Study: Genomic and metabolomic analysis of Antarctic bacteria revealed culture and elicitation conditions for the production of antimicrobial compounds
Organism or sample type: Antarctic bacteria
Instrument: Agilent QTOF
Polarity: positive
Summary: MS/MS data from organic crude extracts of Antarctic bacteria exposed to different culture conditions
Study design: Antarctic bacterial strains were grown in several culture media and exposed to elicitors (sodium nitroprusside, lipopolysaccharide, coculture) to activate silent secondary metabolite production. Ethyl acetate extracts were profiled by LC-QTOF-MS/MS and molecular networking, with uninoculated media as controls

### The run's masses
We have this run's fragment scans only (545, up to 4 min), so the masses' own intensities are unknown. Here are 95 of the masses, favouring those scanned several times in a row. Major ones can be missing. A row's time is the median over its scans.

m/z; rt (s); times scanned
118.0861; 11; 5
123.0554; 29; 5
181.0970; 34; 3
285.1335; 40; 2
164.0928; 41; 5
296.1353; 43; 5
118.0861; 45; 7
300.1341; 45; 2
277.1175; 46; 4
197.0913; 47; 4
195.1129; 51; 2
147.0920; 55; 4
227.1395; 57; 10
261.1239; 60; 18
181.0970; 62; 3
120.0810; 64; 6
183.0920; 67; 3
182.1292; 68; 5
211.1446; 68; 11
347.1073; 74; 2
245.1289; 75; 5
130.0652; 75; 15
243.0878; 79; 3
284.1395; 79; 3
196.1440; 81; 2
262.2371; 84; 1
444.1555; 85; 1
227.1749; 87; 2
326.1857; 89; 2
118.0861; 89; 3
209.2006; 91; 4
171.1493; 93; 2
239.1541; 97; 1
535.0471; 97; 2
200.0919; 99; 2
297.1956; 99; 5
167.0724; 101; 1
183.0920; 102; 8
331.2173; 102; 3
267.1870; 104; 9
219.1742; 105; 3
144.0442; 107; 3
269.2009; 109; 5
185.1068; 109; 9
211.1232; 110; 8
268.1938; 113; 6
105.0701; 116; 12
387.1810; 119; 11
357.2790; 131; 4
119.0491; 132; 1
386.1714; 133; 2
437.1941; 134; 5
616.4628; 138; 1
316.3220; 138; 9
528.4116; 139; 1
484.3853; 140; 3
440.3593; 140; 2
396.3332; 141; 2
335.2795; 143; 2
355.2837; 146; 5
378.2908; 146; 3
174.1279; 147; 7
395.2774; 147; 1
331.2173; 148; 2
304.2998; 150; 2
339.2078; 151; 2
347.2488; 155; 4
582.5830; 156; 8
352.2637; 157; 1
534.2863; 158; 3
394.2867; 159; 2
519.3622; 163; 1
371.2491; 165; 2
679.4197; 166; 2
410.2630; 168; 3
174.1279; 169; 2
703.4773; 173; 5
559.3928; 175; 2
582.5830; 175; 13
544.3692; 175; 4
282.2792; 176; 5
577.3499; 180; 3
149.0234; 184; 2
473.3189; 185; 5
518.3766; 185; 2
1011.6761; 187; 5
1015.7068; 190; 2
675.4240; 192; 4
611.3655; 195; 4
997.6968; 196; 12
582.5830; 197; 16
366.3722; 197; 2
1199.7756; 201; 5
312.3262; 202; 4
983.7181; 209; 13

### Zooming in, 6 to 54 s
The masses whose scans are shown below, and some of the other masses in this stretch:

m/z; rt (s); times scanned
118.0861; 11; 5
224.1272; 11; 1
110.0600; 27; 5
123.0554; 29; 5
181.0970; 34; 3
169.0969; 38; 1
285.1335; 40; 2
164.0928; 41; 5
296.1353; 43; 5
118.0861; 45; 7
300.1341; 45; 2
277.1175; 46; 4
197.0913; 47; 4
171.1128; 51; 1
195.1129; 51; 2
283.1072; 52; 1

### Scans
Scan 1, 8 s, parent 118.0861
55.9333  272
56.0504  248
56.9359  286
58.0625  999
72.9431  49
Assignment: Ion formula C5H12NO2+; adduct and structure open. Much of the strong signal is not assigned to this ion.

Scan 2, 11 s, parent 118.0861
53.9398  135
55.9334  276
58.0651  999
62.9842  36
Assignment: Tentative composition C5H12NO2+.
Fragment ions: 58.0651: C3H8N+ (C2H4O2 lost)

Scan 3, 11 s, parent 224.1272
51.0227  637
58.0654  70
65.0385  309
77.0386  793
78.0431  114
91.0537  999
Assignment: Ion formula C12H18NO3+; adduct and structure open. A better scan would help confirm this.
Fragment ions: 91.0537: C7H7+; 77.0386: C6H5+; 65.0385: C5H5+; 58.0654: C3H8N+; 51.0227: C4H3+

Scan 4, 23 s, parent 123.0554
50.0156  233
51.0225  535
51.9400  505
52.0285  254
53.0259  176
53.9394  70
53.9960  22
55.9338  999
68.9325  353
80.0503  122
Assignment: Ion formula C6H7N2O+; adduct and structure open. Much of the strong signal is not assigned to this ion.

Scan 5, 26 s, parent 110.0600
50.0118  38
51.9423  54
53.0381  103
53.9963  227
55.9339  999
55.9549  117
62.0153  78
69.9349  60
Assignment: Tentative composition C6H8NO+. Much of the strong signal is not assigned to this ion.

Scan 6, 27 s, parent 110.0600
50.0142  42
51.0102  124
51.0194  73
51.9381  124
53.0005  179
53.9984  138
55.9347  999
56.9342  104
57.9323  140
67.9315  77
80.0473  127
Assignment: Ion formula C6H8NO+; adduct and structure open. A better scan would help confirm this. Much of the strong signal is not assigned to this ion.

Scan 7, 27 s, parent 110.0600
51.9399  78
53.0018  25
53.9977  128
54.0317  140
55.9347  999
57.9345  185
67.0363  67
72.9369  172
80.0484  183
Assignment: Likely formula C6H7NO ([M+H]+, ion C6H8NO+). Much of the strong signal is not assigned to this ion.

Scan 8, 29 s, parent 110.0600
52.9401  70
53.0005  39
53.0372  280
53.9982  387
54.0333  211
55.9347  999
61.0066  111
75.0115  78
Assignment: Likely formula C6H7NO ([M+H]+, ion C6H8NO+). Much of the strong signal is not assigned to this ion.

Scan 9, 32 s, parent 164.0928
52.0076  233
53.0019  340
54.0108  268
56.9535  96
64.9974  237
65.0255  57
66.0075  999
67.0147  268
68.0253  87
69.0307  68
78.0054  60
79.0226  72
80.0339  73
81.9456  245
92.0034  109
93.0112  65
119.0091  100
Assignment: Likely formula C7H9N5 ([M+H]+, ion C7H10N5+). Much of the strong signal is not assigned to this ion.

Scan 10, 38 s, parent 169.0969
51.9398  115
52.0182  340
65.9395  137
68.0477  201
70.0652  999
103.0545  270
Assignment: Likely formula C8H12N2O2 ([M+H]+, ion C8H13N2O2+).
Fragment ions: 70.0652: C4H8N+ (C4H5NO2 lost); 68.0477: C4H6N+; 52.0182: C3H2N+

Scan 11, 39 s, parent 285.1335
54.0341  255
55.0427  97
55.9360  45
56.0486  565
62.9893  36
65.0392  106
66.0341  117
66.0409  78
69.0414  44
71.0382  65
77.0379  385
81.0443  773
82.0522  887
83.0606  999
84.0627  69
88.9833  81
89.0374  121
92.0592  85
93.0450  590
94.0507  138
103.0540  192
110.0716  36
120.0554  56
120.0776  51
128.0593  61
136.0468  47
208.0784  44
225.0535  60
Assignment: Ranked ion formulas (unconfirmed): C15H17N4O2+, score 0.66. Top candidate: [M+H]+ of C15H16N4O2. Under C15H17N4O2+: assigned ions: 120.0776 C3H10N3O2+, 120.0554 C6H6N3+, 103.0540 C8H7+, 93.0450 C5H5N2+, 89.0374 C7H5+, 83.0606 C4H7N2+, 81.0443 C4H5N2+, 77.0379 C6H5+, 66.0341 C4H4N+, 65.0392 C5H5+, 56.0486 C3H6N+, 54.0341 C3H4N+.

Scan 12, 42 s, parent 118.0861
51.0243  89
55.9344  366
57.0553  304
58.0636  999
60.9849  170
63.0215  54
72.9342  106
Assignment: Ion formula C5H12NO2+; adduct and structure open. A better scan would help confirm this.
Fragment ions: 58.0636: C3H8N+ (C2H4O2 lost); 51.0243: C4H3+

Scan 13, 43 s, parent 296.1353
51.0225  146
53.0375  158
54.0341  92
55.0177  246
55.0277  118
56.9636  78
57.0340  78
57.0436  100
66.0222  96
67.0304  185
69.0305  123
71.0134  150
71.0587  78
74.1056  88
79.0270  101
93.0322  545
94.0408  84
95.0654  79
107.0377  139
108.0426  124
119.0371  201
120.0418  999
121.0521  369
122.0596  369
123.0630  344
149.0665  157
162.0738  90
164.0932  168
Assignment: Likely N6,N6-Dimethyladenosine, CN(C)c1ncnc2c1ncn2C1OC(CO)C(O)C1O (C12H17N5O4, [M+H]+).
Fragment ions: 164.0932: C7H10N5+ (*n1cnc2c(N(C)C)ncnc21); 122.0596: C7H8NO+; 93.0322: C6H5O+; 71.0587: C3H7N2+; 71.0134: C3H3O2+; 67.0304: C3H3N2+; 57.0436: C2H5N2+; 57.0340: C3H5O+; 55.0277: C2H3N2+; 55.0177: C3H3O+; 54.0341: C3H4N+; 53.0375: C4H5+; 51.0225: C4H3+
Possible structures for C12H17N5O4 [M+H]+ (probability): N6,N6-Dimethyladenosine, CN(C)c1ncnc2c1ncn2C1OC(CO)C(O)C1O, p=0.74; none of these, p=0.26

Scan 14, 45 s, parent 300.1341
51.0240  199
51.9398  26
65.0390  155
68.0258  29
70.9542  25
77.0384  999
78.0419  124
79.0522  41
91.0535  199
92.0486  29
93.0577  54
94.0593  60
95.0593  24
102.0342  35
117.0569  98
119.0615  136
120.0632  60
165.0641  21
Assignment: Likely formula C16H17N3O3 ([M+H]+, ion C16H18N3O3+).
Fragment ions: 119.0615: C7H7N2+; 91.0535: C7H7+; 77.0384: C6H5+; 65.0390: C5H5+; 51.0240: C4H3+

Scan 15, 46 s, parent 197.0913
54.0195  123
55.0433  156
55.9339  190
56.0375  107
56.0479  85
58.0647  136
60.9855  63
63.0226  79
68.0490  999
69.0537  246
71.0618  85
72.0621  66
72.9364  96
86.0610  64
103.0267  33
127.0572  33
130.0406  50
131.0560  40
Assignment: Tentative composition C9H13N2O3+.
Fragment ions: 86.0610: C4H8NO+; 68.0490: C4H6N+; 63.0226: C5H3+; 58.0647: C3H8N+; 56.0479: C3H6N+

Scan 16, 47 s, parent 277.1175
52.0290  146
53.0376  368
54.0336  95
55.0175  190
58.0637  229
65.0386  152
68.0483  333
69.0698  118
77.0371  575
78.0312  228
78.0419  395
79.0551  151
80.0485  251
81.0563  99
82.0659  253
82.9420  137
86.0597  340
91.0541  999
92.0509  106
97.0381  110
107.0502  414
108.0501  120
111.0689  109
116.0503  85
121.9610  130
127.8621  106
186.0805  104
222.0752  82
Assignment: Likely O=C(O)C1CCC2CN1C(=O)N2OCc1ccccc1 (C14H16N2O4, [M+H]+).
Fragment ions: 222.0752: C11H12NO4+ (C3H5N lost); 116.0503: C8H6N+; 107.0502: C7H7O+ (*OCc1ccccc1); 97.0381: C4H5N2O+; 91.0541: C7H7+ benzyl/tropylium; 86.0597: C4H8NO+; 82.0659: C5H8N+; 80.0485: C5H6N+; 79.0551: C6H7+ (*c1ccccc1); 77.0371: C6H5+ phenyl; 69.0698: C5H9+; 68.0483: C4H6N+; 65.0386: C5H5+; 58.0637: C3H8N+; 55.0175: C3H3O+; 54.0336: C3H4N+; 53.0376: C4H5+
Possible structures for C14H16N2O4 [M+H]+ (probability): O=C(O)C1CCC2CN1C(=O)N2OCc1ccccc1, p=0.71; none of these, p=0.29

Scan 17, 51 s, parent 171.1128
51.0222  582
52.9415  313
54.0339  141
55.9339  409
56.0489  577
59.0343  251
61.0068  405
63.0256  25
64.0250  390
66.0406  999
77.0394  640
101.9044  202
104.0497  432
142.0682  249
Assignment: Likely formula C8H14N2O2 ([M+H]+, ion C8H15N2O2+). A better scan would help confirm this.
Fragment ions: 104.0497: C7H6N+; 77.0394: C6H5+; 56.0489: C3H6N+; 54.0339: C3H4N+; 51.0222: C4H3+

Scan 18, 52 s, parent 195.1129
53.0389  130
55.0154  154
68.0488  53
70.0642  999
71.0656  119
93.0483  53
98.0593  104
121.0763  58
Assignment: [M+H]+ of C10H14N2O2; probably O=C1C2CCCN2C(=O)C2CCCN12 or a near isomer.
Fragment ions: 121.0763: C7H9N2+ (C3H6O2 lost); 98.0593: C5H8NO+ (C5H7NO lost); 70.0642: C4H8N+; 68.0488: C4H6N+; 53.0389: C4H5+

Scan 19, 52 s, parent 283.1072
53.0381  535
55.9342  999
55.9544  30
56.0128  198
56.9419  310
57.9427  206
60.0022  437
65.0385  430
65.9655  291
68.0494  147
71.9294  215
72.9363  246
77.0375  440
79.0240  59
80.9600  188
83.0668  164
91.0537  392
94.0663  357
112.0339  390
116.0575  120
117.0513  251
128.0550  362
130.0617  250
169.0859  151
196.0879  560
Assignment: Tentative composition C16H15N2O3+. A better scan would help confirm this. Much of the strong signal is not assigned to this ion.

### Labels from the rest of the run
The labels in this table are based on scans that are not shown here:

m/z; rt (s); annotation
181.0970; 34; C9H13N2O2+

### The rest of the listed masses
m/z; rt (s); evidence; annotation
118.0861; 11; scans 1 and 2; probably C5H12NO2+ (the spectrum may be mixed)
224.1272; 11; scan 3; probably C12H18NO3+
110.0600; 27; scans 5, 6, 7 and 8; probably C6H7NO [M+H]+ (the spectrum may be mixed)
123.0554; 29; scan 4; probably C6H7N2O+ (the spectrum may be mixed)
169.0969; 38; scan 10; probably C8H12N2O2 [M+H]+
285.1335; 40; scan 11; unassigned
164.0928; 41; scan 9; probably C7H9N5 [M+H]+ (the spectrum may be mixed)
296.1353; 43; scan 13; likely N6,N6-Dimethyladenosine, C12H17N5O4 [M+H]+
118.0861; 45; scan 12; probably C5H12NO2+
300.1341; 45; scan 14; probably C16H17N3O3 [M+H]+
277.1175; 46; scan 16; likely O=C(O)C1CCC2CN1C(=O)N2OCc1ccccc1, C14H16N2O4 [M+H]+
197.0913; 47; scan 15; tentatively C9H13N2O3+
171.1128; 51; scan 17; probably C8H14N2O2 [M+H]+
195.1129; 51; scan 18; likely O=C1C2CCCN2C(=O)C2CCCN12 or an isomer, C10H14N2O2 [M+H]+
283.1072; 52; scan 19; tentatively C16H15N2O3+ (the spectrum may be mixed)